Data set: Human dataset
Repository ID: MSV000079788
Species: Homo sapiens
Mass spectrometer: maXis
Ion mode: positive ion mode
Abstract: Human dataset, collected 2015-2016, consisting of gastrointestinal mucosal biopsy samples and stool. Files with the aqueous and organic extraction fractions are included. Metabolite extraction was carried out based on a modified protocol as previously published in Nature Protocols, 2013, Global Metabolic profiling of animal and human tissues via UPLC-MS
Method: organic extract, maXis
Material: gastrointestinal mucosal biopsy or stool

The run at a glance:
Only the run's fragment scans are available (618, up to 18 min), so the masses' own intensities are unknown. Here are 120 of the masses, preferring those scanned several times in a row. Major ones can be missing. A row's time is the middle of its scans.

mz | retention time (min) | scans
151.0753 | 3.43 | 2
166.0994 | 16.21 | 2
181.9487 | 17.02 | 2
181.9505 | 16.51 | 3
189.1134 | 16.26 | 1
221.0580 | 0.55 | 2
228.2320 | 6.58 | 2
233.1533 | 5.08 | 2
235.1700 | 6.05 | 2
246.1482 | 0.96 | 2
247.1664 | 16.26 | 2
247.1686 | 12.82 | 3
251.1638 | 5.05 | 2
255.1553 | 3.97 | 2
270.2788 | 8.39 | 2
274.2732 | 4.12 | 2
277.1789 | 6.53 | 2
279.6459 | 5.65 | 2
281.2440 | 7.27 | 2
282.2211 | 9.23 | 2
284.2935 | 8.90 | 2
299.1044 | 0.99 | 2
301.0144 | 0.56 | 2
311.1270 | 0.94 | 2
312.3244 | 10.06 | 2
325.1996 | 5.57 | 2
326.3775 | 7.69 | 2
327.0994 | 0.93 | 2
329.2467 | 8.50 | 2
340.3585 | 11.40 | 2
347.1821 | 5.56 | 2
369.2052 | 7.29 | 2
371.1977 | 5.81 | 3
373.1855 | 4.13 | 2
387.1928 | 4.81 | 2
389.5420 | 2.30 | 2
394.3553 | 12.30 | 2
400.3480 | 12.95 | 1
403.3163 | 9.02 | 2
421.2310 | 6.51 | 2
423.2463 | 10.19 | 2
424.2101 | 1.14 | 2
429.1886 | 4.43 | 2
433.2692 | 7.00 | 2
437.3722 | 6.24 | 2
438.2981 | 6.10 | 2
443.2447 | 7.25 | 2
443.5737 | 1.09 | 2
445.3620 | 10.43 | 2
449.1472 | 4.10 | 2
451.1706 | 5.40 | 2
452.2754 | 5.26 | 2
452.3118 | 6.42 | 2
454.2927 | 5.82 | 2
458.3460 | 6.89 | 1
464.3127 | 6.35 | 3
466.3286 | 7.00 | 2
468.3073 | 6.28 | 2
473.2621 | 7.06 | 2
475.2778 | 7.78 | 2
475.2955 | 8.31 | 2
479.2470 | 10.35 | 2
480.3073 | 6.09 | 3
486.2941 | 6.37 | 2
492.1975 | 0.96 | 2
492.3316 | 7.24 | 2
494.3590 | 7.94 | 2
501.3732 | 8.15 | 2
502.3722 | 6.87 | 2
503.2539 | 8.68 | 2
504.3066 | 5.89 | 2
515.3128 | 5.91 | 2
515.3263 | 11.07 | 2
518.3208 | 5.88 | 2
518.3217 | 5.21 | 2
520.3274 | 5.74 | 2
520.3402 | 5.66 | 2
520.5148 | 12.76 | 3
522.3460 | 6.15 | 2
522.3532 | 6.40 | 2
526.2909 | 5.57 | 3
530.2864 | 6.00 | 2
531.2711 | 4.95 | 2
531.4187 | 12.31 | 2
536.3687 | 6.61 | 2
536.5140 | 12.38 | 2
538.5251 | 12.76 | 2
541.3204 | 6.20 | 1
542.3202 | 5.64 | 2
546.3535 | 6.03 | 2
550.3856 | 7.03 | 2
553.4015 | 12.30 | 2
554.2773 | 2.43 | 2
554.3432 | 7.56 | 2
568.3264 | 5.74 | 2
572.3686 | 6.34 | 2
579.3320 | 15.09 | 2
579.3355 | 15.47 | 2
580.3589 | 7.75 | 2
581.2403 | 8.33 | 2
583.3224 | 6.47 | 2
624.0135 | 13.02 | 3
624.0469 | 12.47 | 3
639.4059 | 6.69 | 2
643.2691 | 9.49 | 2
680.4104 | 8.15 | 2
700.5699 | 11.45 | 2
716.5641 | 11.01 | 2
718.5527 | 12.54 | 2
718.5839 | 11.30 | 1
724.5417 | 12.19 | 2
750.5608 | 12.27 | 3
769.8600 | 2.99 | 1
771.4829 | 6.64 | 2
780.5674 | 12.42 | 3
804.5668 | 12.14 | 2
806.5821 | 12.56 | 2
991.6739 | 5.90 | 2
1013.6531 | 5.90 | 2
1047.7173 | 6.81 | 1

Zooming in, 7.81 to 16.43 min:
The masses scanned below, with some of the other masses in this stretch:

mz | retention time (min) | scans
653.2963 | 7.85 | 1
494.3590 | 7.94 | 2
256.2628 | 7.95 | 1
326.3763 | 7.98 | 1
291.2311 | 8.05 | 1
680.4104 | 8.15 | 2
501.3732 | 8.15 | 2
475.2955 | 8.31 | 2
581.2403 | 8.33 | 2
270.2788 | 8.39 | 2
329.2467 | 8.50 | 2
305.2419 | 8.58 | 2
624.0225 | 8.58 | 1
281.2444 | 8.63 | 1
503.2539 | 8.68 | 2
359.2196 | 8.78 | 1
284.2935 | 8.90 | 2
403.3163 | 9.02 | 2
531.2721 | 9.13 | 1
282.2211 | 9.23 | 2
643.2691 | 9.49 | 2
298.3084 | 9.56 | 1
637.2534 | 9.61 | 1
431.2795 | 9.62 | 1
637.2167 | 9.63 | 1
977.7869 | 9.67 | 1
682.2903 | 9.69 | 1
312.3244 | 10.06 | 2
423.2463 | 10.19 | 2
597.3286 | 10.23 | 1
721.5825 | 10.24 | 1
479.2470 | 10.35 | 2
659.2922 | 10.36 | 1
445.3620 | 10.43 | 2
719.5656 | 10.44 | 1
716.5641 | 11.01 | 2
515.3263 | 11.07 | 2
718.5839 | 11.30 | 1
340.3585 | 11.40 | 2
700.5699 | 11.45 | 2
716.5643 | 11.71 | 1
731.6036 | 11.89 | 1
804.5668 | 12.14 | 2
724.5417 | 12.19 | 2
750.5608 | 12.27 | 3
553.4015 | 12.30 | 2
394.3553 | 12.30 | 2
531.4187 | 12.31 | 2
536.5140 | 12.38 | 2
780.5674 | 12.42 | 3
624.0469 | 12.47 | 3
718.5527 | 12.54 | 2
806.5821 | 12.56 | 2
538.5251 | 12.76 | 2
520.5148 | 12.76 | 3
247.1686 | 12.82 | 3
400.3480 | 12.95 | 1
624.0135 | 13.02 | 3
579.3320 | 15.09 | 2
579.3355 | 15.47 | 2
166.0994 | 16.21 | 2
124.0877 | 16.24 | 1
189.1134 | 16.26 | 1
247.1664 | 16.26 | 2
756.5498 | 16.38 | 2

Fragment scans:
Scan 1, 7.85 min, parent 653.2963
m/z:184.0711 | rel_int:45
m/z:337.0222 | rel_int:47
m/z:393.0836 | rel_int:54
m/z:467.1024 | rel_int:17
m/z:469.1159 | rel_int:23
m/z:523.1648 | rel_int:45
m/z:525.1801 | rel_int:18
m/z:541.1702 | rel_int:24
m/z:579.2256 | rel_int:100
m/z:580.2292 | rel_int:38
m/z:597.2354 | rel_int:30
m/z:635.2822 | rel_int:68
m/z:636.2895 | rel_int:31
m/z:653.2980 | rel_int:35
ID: Formula candidates: C37H41N4O7+ 0.18. Mass differences fit C4H8 to 597.2354.

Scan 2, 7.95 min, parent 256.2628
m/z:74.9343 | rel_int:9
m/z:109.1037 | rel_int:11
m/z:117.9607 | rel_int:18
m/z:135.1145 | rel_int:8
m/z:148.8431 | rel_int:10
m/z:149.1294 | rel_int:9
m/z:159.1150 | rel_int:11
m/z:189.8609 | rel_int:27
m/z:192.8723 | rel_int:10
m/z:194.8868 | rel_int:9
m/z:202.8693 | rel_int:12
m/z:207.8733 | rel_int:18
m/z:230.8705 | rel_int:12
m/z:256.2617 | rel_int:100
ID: Best ion formula, uncertain: C16H34NO+. This scan alone may not settle the call. Much of the strong signal is not assigned to this ion.

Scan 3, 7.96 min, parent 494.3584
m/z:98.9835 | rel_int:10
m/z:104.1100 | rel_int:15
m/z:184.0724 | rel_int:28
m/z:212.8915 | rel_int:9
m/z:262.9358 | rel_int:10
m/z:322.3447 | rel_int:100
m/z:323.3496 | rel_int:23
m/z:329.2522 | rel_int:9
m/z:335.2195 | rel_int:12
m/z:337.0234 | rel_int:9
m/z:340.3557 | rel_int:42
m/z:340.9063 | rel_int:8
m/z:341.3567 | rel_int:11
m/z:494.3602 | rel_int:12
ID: Best ion formula, uncertain: C25H53NO6P+.
Peaks: 98.9835 H4O4P+ | 184.0724 C5H15NO4P+ | 322.3447 C22H44N+ loss of C3H9O6P | 340.3557 C22H46NO+ loss of C3H7O5P | 494.3602 precursor

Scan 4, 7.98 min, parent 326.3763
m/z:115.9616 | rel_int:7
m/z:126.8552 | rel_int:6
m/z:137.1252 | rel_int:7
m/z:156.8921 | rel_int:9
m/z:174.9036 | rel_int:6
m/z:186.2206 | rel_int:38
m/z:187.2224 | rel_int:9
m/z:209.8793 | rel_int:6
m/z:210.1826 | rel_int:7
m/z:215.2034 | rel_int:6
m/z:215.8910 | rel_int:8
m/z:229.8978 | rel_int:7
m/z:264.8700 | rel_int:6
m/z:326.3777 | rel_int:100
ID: Tentatively Didecyl-dimethylammonium, CCCCCCCCCC[N+](C)(C)CCCCCCCCCC or a related isomer (C22H48N, [M]+).

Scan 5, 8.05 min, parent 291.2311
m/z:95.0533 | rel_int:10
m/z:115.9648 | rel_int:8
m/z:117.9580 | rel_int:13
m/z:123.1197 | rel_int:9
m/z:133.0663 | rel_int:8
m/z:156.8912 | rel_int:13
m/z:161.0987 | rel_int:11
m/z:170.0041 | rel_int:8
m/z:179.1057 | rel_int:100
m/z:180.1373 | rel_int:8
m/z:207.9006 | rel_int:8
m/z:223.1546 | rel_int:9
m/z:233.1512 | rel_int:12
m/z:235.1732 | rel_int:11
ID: Best ion formula, uncertain: C19H31O2+.
Peaks: 133.0663 C9H9O+ loss of C10H22O | 179.1057 C11H15O2+ loss of C8H16

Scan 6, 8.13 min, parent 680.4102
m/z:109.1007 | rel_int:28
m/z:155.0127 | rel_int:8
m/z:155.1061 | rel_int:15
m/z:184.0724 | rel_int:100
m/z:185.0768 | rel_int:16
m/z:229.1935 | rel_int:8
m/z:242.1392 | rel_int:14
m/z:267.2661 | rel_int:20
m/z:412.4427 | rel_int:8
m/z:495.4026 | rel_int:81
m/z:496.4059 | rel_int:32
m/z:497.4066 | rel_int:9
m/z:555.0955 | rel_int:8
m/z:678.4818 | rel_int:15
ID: A weak lead: PS 27:1;O, C33H62NO11P, [M+H]+.
Peaks: 109.1007 C8H13+ | 155.1061 C9H15O2+ | 184.0724 C5H15NO4P+ | 229.1935 C17H25+ | 242.1392 C12H20NO4+ | 267.2661 C18H35O+ | 495.4026 C30H55O5+ loss of C3H8NO6P

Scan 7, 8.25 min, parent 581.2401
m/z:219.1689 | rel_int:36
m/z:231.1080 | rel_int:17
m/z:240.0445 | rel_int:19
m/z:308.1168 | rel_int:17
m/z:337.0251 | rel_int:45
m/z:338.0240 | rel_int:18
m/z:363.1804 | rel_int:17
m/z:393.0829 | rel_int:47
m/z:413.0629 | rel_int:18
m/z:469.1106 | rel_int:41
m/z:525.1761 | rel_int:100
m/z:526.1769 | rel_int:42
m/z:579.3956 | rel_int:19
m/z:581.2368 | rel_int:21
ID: Mass differences fit C4H8 to 525.1761.

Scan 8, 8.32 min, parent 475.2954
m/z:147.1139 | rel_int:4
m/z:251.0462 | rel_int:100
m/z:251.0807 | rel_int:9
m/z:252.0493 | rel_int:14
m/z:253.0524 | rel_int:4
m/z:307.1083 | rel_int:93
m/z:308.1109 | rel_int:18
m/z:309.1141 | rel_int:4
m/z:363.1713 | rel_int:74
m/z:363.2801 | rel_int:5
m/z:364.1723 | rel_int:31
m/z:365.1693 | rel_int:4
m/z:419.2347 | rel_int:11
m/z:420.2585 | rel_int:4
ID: Likely formula C28H43O4P ([M+H]+, ion C28H44O4P+). Class: Organic phosphoric acids and derivatives.
Peaks: 251.0462 C12H12O4P+ | 307.1083 C16H20O4P+ loss of C12H24 | 363.1713 C20H28O4P+ loss of C8H16 | 419.2347 C24H36O4P+ loss of C4H8

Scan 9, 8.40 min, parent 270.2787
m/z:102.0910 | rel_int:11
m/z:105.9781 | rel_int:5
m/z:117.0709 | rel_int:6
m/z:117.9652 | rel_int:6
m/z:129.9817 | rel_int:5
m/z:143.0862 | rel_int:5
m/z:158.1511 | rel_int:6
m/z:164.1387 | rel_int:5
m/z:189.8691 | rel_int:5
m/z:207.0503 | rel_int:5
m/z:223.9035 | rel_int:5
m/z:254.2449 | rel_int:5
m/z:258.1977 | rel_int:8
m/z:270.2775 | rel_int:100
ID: Best ion formula, uncertain: C17H36NO+.

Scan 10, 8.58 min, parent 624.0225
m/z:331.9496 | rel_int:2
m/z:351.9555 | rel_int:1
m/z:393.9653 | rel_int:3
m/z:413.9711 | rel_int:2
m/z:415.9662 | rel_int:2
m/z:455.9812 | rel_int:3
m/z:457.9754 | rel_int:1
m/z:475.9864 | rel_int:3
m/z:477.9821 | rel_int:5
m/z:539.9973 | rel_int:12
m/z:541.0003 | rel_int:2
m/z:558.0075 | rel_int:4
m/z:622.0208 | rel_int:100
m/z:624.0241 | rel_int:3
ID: Reads as inorganic or metal-containing ion. This scan alone may not settle the call.

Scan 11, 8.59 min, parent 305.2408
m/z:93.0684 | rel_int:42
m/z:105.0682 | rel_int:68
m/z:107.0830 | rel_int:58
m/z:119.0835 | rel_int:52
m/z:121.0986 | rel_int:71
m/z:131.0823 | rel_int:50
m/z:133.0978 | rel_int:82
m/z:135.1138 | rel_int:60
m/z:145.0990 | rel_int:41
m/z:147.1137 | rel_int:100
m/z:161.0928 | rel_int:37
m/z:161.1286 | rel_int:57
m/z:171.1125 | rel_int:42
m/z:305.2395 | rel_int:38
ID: Unknown.

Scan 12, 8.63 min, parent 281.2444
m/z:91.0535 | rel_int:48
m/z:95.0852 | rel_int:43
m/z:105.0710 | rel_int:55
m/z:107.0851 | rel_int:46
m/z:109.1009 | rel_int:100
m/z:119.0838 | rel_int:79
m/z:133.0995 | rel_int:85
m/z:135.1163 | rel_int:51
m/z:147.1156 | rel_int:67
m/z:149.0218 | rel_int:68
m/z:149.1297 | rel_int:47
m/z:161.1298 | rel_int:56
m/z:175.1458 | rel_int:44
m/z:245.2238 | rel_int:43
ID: The ion is C18H33O2+. This scan alone may not settle the call. Much of the strong signal is not assigned to this ion.

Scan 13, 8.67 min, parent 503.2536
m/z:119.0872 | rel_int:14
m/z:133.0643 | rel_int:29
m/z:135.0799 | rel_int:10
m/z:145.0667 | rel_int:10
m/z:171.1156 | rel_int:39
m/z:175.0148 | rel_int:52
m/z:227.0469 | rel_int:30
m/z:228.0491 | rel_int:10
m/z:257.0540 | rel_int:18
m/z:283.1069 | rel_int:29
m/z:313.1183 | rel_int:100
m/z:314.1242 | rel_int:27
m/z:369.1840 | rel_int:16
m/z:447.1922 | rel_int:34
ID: Mass differences fit C4H8 to 447.1922.

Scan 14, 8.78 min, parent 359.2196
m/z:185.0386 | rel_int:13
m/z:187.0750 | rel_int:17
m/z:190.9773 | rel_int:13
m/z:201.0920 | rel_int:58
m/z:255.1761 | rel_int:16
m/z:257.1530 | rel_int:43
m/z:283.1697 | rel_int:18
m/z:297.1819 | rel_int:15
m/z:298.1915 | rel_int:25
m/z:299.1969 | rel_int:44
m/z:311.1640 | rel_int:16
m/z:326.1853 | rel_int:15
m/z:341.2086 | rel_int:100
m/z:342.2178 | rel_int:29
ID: Likely formula C22H30O4 ([M+H]+, ion C22H31O4+).
Peaks: 187.0750 C12H11O2+ loss of C10H20O2 | 201.0920 C13H13O2+ loss of C9H18O2 | 255.1761 C18H23O+ loss of C4H8O3 | 257.1530 C17H21O2+ loss of C5H10O2 | 283.1697 C19H23O2+ loss of C3H8O2 | 311.1640 C20H23O3+ | 341.2086 C22H29O3+ loss of H2O
Candidates for C22H30O4 [M+H]+, with the chance of each: Canrenoic acid, CC12CCC(=O)C=C1C=CC1C2CCC2(C)C1CCC2(O)CCC(=O)O: 11% | delta(9)-Tetrahydrocannabinolic acid, CCCCCc1cc2c(c(O)c1C(=O)O)C1C=C(C)CCC1C(C)(C)O2: 4% | not listed: 85%

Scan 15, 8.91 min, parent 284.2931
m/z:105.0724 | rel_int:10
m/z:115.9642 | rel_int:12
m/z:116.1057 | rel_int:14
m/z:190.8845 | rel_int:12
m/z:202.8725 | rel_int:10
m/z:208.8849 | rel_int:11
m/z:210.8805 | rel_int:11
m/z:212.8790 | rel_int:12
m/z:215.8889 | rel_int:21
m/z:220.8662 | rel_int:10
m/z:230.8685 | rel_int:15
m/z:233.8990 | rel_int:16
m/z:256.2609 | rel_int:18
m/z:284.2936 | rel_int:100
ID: Best ion formula, uncertain: C18H38NO+. This scan alone may not settle the call. Much of the strong signal is not assigned to this ion.

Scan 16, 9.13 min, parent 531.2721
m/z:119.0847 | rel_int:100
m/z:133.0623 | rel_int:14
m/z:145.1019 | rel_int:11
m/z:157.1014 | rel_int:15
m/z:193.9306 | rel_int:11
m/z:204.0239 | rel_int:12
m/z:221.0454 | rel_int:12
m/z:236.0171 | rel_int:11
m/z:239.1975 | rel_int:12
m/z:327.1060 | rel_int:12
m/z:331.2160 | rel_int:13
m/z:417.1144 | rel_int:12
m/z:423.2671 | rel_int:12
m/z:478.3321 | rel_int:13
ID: Fragments with one fitting formula: 157.1014 C12H13+, 145.1019 C11H13+.

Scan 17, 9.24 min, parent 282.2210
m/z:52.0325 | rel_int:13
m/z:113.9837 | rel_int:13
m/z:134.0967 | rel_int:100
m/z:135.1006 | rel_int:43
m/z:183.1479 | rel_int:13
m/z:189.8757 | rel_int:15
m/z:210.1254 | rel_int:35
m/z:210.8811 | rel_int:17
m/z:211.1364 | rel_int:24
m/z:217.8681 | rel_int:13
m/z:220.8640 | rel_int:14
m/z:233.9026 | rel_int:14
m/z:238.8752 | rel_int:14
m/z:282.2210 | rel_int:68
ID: Best ion formula, uncertain: C20H28N+. Much of the strong signal is not assigned to this ion.

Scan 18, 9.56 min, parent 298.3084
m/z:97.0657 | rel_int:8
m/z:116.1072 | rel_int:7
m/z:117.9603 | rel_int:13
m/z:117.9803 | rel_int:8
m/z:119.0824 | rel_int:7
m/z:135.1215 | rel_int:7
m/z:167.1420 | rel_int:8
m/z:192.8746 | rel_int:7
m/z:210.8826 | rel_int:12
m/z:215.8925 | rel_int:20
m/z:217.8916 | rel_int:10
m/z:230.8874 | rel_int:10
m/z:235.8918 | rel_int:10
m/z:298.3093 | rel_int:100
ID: Best ion formula, uncertain: C19H40NO+. This scan alone may not settle the call.

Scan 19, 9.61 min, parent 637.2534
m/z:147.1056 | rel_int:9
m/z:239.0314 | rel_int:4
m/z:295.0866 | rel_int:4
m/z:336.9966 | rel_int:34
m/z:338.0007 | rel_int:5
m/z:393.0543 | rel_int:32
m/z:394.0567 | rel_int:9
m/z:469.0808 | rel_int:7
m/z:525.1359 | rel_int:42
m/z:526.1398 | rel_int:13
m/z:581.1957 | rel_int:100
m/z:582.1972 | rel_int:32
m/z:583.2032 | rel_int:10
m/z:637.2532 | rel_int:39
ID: Mass differences fit C4H8 to 581.1957.

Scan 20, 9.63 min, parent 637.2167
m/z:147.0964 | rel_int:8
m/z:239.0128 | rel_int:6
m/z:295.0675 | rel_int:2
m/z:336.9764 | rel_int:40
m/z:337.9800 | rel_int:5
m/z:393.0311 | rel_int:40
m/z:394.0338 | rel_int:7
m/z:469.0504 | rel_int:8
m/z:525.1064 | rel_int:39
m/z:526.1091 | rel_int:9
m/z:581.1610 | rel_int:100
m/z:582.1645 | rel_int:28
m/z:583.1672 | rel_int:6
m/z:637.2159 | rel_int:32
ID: Formula candidates: C31H38N2NaO9S+ 0.10.

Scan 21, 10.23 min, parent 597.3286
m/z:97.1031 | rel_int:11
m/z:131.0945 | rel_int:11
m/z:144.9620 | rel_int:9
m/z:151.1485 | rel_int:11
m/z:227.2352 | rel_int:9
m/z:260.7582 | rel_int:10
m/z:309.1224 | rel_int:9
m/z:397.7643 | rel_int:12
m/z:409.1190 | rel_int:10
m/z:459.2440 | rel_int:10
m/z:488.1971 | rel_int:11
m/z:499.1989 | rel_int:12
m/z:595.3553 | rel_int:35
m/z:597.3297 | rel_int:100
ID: Fragments with one fitting formula: 151.1485 C11H19+.

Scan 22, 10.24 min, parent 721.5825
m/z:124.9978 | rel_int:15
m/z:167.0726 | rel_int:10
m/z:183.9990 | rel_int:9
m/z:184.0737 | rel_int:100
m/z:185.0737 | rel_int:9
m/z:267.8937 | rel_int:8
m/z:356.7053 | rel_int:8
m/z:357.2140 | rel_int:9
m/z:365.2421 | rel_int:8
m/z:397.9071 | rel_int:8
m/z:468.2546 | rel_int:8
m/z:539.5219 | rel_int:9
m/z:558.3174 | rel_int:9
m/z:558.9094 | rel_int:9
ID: A weak lead: PC O-31:1, C39H78NO7P, [M+NH4]+.
Peaks: 124.9978 C4HN2O3+ | 183.9990 C3H7NO6P+ | 184.0737 C5H15NO4P+ | 357.2140 C14H34N2O6P+ | 539.5219 C38H67O+

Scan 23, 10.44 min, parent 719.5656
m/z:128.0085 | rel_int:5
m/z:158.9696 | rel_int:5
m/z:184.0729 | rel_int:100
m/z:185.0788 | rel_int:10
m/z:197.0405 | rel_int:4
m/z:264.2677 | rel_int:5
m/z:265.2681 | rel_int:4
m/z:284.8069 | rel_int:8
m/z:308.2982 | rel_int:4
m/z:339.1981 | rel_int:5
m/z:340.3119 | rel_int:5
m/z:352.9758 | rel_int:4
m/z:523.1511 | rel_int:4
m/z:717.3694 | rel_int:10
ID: A weak lead: SM 34:1;O3, C39H79N2O7P, [M+H]+.
Peaks: 158.9696 CH4O7P+ | 184.0729 C5H15NO4P+ | 264.2677 C18H34N+

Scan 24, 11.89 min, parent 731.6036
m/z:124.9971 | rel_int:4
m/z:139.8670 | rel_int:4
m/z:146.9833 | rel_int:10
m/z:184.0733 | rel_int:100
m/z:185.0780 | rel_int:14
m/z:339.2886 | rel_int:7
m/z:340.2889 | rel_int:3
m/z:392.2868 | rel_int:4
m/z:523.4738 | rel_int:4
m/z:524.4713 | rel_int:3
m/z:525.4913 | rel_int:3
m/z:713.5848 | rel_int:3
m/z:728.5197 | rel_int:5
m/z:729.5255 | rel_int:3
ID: The ion is C41H84N2O6P+. Class: Sphingolipids.
Peaks: 124.9971 C4HN2O3+ | 146.9833 C4H4O4P+ | 184.0733 C5H15NO4P+ | 339.2886 C21H39O3+

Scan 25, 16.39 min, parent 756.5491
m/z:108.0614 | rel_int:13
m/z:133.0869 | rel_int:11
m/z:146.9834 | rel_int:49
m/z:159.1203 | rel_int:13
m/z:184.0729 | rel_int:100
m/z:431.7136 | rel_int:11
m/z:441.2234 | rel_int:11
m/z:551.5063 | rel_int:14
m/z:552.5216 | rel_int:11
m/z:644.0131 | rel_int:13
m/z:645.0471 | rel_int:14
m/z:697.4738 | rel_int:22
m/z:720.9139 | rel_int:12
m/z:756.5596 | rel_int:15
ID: A weak lead: PC 34:3, C42H78NO8P, [M+H]+.
Peaks: 146.9834 C4H4O4P+ | 184.0729 C5H15NO4P+ | 756.5596 precursor

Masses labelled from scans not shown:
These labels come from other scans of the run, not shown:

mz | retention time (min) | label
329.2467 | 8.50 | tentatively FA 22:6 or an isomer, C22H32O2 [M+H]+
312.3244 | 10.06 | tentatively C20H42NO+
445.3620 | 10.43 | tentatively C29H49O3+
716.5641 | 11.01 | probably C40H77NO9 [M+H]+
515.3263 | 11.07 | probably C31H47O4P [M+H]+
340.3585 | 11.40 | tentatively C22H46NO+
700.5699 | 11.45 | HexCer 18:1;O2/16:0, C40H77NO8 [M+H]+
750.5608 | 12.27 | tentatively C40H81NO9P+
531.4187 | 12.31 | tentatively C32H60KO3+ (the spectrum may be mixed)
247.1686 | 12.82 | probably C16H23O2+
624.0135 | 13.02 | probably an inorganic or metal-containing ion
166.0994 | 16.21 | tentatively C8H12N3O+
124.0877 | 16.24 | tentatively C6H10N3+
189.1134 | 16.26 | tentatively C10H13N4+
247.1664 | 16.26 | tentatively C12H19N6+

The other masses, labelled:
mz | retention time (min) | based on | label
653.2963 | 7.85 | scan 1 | no label
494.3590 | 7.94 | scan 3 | tentatively C25H53NO6P+
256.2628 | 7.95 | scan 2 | tentatively C16H34NO+ (the spectrum may be mixed)
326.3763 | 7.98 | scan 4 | tentatively Didecyl-dimethylammonium or an isomer, C22H48N [M]+, usually a lab contaminant
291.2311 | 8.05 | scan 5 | tentatively C19H31O2+
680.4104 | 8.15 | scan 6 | tentatively PS 27:1;O, C33H62NO11P [M+H]+
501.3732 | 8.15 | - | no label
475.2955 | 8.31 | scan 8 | probably C28H43O4P [M+H]+
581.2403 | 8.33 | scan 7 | no label
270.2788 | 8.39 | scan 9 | tentatively C17H36NO+
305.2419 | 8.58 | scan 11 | no label
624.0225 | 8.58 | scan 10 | probably an inorganic or metal-containing ion
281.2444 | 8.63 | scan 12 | probably C18H33O2+ (the spectrum may be mixed)
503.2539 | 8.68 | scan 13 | no label
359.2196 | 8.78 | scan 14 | probably C22H30O4 [M+H]+
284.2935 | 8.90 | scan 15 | tentatively C18H38NO+ (the spectrum may be mixed)
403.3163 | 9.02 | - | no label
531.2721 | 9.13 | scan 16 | no label
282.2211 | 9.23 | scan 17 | tentatively C20H28N+ (the spectrum may be mixed)
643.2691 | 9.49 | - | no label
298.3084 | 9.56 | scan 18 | tentatively C19H40NO+
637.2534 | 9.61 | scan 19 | no label
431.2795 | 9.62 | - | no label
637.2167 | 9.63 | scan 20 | no label
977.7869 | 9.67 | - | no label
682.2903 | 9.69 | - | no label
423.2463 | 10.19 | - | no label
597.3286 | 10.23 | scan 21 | no label
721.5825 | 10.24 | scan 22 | tentatively PC O-31:1, C39H78NO7P [M+NH4]+
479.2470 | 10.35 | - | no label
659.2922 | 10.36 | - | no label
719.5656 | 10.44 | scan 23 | tentatively SM 34:1;O3, C39H79N2O7P [M+H]+
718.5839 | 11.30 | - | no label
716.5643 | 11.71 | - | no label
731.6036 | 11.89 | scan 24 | C41H84N2O6P+
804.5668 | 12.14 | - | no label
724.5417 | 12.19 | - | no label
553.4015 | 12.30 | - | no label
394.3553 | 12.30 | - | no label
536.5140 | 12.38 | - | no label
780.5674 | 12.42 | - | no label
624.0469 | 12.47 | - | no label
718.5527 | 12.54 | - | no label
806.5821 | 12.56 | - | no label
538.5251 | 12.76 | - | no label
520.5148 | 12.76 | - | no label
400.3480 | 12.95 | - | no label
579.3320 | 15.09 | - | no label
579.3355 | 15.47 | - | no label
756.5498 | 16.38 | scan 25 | tentatively PC 34:3, C42H78NO8P [M+H]+